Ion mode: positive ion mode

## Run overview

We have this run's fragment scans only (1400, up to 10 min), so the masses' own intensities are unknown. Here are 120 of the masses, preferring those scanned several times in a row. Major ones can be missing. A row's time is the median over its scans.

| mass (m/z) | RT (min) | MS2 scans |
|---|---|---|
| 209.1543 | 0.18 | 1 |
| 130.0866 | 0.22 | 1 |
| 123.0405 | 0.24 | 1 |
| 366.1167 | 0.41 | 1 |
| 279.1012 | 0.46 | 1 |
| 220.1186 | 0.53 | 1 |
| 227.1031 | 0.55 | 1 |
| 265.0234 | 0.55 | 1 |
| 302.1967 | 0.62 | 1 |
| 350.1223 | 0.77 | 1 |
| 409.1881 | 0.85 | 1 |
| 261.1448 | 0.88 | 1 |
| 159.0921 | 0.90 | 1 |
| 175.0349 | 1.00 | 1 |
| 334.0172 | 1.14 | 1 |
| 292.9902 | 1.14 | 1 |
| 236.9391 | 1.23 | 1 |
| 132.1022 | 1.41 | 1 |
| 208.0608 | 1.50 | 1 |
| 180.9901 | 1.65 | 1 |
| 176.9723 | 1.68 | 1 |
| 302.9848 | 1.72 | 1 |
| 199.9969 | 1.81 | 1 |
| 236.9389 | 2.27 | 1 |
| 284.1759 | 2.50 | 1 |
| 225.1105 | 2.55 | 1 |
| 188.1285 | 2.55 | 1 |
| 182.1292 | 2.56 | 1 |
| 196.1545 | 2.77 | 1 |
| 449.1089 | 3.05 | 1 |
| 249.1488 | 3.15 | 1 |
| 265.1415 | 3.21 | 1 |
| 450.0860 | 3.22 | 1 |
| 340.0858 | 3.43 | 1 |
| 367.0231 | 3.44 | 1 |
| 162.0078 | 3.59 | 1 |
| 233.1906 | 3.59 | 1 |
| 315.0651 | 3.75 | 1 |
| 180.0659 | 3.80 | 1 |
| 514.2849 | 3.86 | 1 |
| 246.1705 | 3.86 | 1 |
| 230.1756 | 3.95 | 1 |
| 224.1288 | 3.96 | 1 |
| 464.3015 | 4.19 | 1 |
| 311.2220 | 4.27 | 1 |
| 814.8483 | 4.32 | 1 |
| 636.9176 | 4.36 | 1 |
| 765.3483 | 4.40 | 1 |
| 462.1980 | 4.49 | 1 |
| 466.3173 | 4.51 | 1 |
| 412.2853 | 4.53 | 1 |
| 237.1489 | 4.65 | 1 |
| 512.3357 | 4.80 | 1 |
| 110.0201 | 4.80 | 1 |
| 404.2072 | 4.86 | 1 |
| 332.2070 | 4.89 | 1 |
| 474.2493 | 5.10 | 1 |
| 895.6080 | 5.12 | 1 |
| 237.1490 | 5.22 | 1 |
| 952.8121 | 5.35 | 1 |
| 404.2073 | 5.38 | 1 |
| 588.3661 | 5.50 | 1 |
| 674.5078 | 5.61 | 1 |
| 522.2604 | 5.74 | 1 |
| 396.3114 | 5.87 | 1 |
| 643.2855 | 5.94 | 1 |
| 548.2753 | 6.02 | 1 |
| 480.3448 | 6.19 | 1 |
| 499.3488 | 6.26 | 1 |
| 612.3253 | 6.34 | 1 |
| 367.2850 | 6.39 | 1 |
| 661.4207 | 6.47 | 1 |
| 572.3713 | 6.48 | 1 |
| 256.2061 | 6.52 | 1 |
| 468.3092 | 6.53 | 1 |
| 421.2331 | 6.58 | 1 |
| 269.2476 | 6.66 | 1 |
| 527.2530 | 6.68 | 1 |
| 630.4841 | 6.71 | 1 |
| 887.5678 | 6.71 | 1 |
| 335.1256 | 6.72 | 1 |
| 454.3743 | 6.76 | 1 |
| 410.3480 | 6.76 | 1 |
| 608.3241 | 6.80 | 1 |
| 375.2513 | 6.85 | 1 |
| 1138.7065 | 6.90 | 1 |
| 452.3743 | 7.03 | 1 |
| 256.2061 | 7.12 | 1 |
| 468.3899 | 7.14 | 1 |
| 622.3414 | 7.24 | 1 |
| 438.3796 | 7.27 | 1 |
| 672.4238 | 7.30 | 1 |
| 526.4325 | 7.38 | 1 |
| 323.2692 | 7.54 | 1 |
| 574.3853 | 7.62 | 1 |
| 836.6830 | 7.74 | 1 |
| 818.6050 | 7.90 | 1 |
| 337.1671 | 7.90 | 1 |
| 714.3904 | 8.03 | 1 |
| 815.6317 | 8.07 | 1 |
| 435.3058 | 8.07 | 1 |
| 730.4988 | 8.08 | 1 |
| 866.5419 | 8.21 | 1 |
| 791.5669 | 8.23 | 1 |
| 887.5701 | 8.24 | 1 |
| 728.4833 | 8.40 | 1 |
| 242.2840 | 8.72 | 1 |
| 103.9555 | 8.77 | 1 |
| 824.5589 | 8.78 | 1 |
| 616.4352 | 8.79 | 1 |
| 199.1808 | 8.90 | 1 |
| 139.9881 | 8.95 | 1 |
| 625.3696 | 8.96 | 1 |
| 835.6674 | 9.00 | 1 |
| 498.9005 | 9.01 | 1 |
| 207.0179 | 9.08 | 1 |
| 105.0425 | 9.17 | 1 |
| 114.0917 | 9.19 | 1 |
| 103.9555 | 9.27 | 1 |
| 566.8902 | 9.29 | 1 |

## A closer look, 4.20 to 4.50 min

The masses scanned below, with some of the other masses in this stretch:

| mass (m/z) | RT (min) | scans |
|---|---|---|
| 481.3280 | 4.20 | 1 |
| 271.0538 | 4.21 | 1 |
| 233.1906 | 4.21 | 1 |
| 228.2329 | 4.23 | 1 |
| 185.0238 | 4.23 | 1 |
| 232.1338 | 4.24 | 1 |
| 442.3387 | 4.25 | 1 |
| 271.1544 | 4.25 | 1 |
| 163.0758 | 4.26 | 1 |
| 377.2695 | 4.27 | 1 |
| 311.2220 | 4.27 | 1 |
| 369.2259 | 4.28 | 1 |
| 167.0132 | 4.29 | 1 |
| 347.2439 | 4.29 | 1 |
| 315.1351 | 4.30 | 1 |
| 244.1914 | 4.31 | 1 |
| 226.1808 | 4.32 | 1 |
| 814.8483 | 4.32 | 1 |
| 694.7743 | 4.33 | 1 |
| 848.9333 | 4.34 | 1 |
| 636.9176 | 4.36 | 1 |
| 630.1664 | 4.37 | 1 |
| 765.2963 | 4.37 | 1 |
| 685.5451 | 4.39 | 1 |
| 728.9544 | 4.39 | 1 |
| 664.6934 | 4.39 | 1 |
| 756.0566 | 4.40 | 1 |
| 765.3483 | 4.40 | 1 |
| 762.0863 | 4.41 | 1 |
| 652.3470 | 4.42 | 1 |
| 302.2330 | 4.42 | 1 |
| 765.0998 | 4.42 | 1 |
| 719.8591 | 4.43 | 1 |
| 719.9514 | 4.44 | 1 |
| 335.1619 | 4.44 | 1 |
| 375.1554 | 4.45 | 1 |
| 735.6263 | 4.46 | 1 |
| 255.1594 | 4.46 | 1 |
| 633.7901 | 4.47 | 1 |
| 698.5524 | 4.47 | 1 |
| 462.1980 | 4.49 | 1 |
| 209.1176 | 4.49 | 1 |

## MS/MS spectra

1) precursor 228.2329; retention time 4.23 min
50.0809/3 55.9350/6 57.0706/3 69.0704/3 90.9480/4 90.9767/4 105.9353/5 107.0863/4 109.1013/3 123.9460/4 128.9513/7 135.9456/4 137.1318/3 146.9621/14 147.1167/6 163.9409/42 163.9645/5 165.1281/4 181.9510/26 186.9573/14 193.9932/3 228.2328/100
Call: Likely inorganic or metal-containing ion. (p = 0.80)

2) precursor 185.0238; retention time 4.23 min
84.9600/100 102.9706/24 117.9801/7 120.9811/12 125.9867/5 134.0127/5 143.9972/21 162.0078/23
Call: Reads as calcium adduct ion (CaC5H9N2O3+). (p = 0.93)

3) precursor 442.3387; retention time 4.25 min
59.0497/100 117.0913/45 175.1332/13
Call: Likely PPG (7), CC(O)COC(C)COC(C)COC(C)COC(C)COC(C)COC(C)CO (C21H44O8, [M+NH4]+). (p = 0.85).
Possible structures for C21H44O8 [M+NH4]+ (probability): PPG (7), CC(O)COC(C)COC(C)COC(C)COC(C)COC(C)COC(C)CO (0.85) | CC(O)COCC(C)OCC(C)OCC(C)OCC(C)OCC(C)OCC(C)O (0.03) | something else (0.12)
Fragment ions: 59.0497: C3H7O+ | 117.0913: C6H13O2+ | 175.1332: C9H19O3+

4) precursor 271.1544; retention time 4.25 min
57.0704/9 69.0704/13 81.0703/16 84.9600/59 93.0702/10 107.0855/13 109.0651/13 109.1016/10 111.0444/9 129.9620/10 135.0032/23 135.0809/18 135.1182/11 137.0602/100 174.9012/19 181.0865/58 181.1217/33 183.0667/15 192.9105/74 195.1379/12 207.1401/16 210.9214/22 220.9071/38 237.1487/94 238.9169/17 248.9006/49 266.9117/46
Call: Best ion formula, uncertain: C14H23O5+. Another ion of the same compound would help confirm this.

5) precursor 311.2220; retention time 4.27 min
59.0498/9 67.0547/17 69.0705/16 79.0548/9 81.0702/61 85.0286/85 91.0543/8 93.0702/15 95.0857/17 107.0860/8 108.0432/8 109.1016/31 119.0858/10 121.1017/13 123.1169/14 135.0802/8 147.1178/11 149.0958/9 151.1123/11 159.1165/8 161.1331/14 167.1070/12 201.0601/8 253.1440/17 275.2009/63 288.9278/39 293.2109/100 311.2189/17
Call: Composition C18H31O4+; not identified further. A better scan would help confirm this. (p = 0.98).
Fragment ions: 59.0498: C3H7O+ | 67.0547: C5H7+ | 69.0705: C5H9+ | 79.0548: C6H7+ | 81.0702: C6H9+ | 85.0286: C4H5O2+ | 91.0543: C7H7+ | 93.0702: C7H9+ | 95.0857: C7H11+ | 107.0860: C8H11+ | 109.1016: C8H13+ | 119.0858: C9H11+ | 121.1017: C9H13+ | 123.1169: C9H15+ | 135.0802: C9H11O+ | 147.1178: C11H15+ | 149.0958: C10H13O+ | 151.1123: C10H15O+ | 159.1165: C12H15+ | 161.1331: C12H17+ | 167.1070: C10H15O2+ | 253.1440: C14H21O4+ (loss of C4H10) | 275.2009: C18H27O2+ (loss of 2 H2O) | 293.2109: C18H29O3+ (loss of H2O) | 311.2189: precursor

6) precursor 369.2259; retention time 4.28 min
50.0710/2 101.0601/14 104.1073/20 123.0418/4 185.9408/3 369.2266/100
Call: Best ion formula, uncertain: C18H34NaO6+. A better scan would help confirm this.

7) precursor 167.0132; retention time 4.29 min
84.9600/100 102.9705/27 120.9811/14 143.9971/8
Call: Likely inorganic or metal-containing ion. (p = 0.80)

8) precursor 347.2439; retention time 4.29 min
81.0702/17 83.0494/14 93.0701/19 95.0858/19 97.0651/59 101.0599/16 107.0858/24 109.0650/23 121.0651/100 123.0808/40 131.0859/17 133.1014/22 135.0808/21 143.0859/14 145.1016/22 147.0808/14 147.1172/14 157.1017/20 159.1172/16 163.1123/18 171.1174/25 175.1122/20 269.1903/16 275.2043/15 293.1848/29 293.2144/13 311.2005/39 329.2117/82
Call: Ion C18H35O6+, likely [M+H]+ of C18H34O6; structure open. A better scan would help confirm this. (p = 0.83).
Possible structures for C18H34O6 [M+H]+ (probability): Phloionic acid, O=C(O)CCCCCCCC(O)C(O)CCCCCCCC(=O)O (0.26) | something else (0.74)
Fragment ions: 81.0702: C6H9+ | 83.0494: C5H7O+ | 93.0701: C7H9+ | 95.0858: C7H11+ | 97.0651: C6H9O+ | 101.0599: C5H9O2+ | 107.0858: C8H11+ | 109.0650: C7H9O+ | 121.0651: C8H9O+ | 123.0808: C8H11O+ | 131.0859: C10H11+ | 133.1014: C10H13+ | 135.0808: C9H11O+ | 143.0859: C11H11+ | 145.1016: C11H13+ | 147.0808: C10H11O+ | 147.1172: C11H15+ | 157.1017: C12H13+ | 159.1172: C12H15+ | 163.1123: C11H15O+ | 171.1174: C13H15+ | 175.1122: C12H15O+

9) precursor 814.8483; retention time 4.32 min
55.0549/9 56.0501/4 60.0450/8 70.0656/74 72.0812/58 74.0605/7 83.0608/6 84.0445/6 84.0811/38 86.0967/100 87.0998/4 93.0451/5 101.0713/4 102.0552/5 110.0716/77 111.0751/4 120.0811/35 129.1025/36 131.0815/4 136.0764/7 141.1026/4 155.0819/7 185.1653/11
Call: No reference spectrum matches. No confident formula. By mass alone: 155.0819 C7H11N2O2+, 136.0764 C8H10NO+, 129.1025 C6H13N2O+, 120.0811 C8H10N+, 110.0716 C5H8N3+, 93.0451 C5H5N2+, 86.0967 C5H12N+, 84.0811 C5H10N+, 84.0445 C4H6NO+, 83.0608 C4H7N2+, 74.0605 C3H8NO+, 72.0812 C4H10N+, 70.0656 C4H8N+, 60.0450 C2H6NO+, 55.0549 C4H7+.

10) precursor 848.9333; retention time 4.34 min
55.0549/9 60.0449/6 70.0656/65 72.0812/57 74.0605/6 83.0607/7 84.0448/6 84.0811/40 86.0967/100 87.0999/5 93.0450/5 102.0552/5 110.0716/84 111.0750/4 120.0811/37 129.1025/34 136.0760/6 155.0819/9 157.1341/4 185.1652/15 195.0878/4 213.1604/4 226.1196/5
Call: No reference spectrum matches. No confident formula. By mass alone: 155.0819 C7H11N2O2+, 136.0760 C8H10NO+, 129.1025 C6H13N2O+, 120.0811 C8H10N+, 110.0716 C5H8N3+, 93.0450 C5H5N2+, 86.0967 C5H12N+, 84.0811 C5H10N+, 84.0448 C4H6NO+, 83.0607 C4H7N2+, 74.0605 C3H8NO+, 72.0812 C4H10N+, 70.0656 C4H8N+, 60.0449 C2H6NO+, 55.0549 C4H7+.

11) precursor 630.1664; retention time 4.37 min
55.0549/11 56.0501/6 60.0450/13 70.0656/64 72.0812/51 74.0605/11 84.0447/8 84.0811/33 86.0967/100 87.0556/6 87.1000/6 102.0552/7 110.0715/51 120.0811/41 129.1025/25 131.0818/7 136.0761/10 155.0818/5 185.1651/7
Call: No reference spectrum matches. Candidate ion formulas, none certain: C20H33N5O16P+, score 0.14. By mass alone: 136.0761 C8H10NO+, 131.0818 C5H11N2O2+, 129.1025 C6H13N2O+, 120.0811 C8H10N+, 110.0715 C5H8N3+, 102.0552 C4H8NO2+, 87.0556 C3H7N2O+, 86.0967 C5H12N+, 84.0811 C5H10N+, 84.0447 C4H6NO+, 74.0605 C3H8NO+, 72.0812 C4H10N+, 70.0656 C4H8N+, 60.0450 C2H6NO+, 56.0501 C3H6N+, 55.0549 C4H7+.

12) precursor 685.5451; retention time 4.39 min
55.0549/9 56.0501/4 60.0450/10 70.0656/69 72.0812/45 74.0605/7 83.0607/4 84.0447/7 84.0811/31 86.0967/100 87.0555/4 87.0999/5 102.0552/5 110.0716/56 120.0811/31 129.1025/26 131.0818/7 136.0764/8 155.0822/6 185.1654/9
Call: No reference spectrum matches. No confident formula. By mass alone: 155.0822 C7H11N2O2+, 136.0764 C8H10NO+, 131.0818 C5H11N2O2+, 129.1025 C6H13N2O+, 120.0811 C8H10N+, 110.0716 C5H8N3+, 86.0967 C5H12N+, 84.0811 C5H10N+, 84.0447 C4H6NO+, 74.0605 C3H8NO+, 72.0812 C4H10N+, 70.0656 C4H8N+, 60.0450 C2H6NO+, 55.0549 C4H7+.

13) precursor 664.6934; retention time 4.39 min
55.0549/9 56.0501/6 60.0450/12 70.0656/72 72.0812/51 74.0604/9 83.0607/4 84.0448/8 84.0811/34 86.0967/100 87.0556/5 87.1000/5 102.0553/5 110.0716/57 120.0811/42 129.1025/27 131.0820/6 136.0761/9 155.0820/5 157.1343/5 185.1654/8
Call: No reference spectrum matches. No confident formula. By mass alone: 136.0761 C8H10NO+, 131.0820 C5H11N2O2+, 129.1025 C6H13N2O+, 120.0811 C8H10N+, 110.0716 C5H8N3+, 102.0553 C4H8NO2+, 86.0967 C5H12N+, 84.0811 C5H10N+, 84.0448 C4H6NO+, 74.0604 C3H8NO+, 72.0812 C4H10N+, 70.0656 C4H8N+, 60.0450 C2H6NO+, 56.0501 C3H6N+, 55.0549 C4H7+.

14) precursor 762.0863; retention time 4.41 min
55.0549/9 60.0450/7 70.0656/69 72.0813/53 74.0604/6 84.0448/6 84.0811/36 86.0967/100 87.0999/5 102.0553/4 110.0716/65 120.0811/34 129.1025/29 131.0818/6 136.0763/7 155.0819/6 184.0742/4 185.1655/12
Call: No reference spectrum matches. No confident formula. By mass alone: 155.0819 C7H11N2O2+, 136.0763 C8H10NO+, 131.0818 C5H11N2O2+, 129.1025 C6H13N2O+, 120.0811 C8H10N+, 110.0716 C5H8N3+, 86.0967 C5H12N+, 84.0811 C5H10N+, 84.0448 C4H6NO+, 74.0604 C3H8NO+, 72.0813 C4H10N+, 70.0656 C4H8N+, 60.0450 C2H6NO+, 55.0549 C4H7+.

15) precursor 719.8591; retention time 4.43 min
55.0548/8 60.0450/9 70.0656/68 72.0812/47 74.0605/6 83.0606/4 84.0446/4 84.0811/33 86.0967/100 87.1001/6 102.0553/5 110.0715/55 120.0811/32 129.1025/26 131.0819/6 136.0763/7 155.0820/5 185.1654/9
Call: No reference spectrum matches. No confident formula. By mass alone: 155.0820 C7H11N2O2+, 136.0763 C8H10NO+, 131.0819 C5H11N2O2+, 129.1025 C6H13N2O+, 120.0811 C8H10N+, 110.0715 C5H8N3+, 86.0967 C5H12N+, 84.0811 C5H10N+, 74.0605 C3H8NO+, 72.0812 C4H10N+, 70.0656 C4H8N+, 60.0450 C2H6NO+, 55.0548 C4H7+.

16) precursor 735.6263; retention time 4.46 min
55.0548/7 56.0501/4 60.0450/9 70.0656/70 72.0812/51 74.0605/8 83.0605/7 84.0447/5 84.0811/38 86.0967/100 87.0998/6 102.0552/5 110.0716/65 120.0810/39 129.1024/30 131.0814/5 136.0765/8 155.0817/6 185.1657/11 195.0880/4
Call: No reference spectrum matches. No confident formula. By mass alone: 136.0765 C8H10NO+, 131.0814 C5H11N2O2+, 129.1024 C6H13N2O+, 120.0810 C8H10N+, 110.0716 C5H8N3+, 102.0552 C4H8NO2+, 86.0967 C5H12N+, 84.0811 C5H10N+, 84.0447 C4H6NO+, 83.0605 C4H7N2+, 74.0605 C3H8NO+, 72.0812 C4H10N+, 70.0656 C4H8N+, 60.0450 C2H6NO+, 55.0548 C4H7+.

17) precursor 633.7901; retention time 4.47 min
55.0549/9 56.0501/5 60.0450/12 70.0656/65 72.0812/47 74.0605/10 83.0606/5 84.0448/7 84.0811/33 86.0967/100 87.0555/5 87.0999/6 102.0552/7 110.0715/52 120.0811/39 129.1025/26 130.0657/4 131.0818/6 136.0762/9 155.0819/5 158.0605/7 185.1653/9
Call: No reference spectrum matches. No confident formula. By mass alone: 136.0762 C8H10NO+, 131.0818 C5H11N2O2+, 129.1025 C6H13N2O+, 120.0811 C8H10N+, 110.0715 C5H8N3+, 102.0552 C4H8NO2+, 86.0967 C5H12N+, 84.0811 C5H10N+, 84.0448 C4H6NO+, 74.0605 C3H8NO+, 72.0812 C4H10N+, 70.0656 C4H8N+, 60.0450 C2H6NO+, 56.0501 C3H6N+, 55.0549 C4H7+.

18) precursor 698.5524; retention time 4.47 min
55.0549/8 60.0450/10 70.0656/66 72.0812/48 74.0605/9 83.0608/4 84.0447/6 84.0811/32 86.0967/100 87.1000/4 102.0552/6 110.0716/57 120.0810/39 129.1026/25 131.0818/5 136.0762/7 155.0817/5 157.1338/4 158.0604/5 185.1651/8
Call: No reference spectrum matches. No confident formula. By mass alone: 136.0762 C8H10NO+, 131.0818 C5H11N2O2+, 129.1026 C6H13N2O+, 120.0810 C8H10N+, 110.0716 C5H8N3+, 102.0552 C4H8NO2+, 86.0967 C5H12N+, 84.0811 C5H10N+, 84.0447 C4H6NO+, 74.0605 C3H8NO+, 72.0812 C4H10N+, 70.0656 C4H8N+, 60.0450 C2H6NO+, 55.0549 C4H7+.

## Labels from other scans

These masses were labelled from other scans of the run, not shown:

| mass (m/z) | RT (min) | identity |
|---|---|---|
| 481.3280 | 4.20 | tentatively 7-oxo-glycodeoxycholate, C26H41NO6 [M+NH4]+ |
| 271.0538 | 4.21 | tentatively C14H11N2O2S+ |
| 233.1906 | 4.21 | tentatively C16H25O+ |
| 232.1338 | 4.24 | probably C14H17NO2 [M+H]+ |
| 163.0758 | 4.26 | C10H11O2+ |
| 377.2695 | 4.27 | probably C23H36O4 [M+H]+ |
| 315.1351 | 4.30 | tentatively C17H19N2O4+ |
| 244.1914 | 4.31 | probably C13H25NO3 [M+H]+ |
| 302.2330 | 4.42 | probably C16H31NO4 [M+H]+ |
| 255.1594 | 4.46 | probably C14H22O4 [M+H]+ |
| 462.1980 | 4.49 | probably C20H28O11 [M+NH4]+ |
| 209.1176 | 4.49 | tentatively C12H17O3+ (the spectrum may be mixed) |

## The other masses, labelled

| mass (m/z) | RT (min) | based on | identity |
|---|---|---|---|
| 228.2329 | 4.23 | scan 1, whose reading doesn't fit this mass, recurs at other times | unassigned (perhaps background, or a peak's tail) |
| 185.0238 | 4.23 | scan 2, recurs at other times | probably a calcium adduct ion (perhaps background, or a peak's tail) |
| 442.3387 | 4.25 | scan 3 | likely PPG (7), C21H44O8 [M+NH4]+, usually a lab contaminant |
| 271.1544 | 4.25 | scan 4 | tentatively C14H23O5+ |
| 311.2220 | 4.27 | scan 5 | probably C18H31O4+ |
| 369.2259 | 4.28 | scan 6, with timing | probably [M+Na]+ of the molecule that gives 347.2439 (C18H34O6) |
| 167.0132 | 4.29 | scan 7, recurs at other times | probably an inorganic or metal-containing ion (perhaps background, or a peak's tail) |
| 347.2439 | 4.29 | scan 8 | probably C18H34O6 [M+H]+ |
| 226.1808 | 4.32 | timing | probably [M+H-H2O]+ of the molecule that gives 244.1914 (C13H25NO3) |
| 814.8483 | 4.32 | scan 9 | unassigned |
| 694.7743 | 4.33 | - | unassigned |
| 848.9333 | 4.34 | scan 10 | unassigned |
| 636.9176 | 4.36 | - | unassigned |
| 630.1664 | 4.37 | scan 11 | unassigned |
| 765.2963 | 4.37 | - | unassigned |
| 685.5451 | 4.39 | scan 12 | unassigned |
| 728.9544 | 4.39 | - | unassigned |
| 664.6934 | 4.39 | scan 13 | unassigned |
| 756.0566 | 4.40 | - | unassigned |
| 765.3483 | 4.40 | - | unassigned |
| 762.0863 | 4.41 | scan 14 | unassigned |
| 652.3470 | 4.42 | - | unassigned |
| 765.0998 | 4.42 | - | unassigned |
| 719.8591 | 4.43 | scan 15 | unassigned |
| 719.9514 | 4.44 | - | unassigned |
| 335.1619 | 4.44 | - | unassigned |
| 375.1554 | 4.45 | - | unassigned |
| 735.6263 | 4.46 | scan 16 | unassigned |
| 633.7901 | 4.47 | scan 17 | unassigned |
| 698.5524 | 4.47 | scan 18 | unassigned |

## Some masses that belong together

- At 4.29 min, 2 masses probably come from one molecule, C18H34O6: 347.2439 [M+H]+ and 369.2259 [M+Na]+.
- At 4.31 min, 2 masses probably come from one molecule, C13H25NO3: 244.1914 [M+H]+ and 226.1808 [M+H-H2O]+.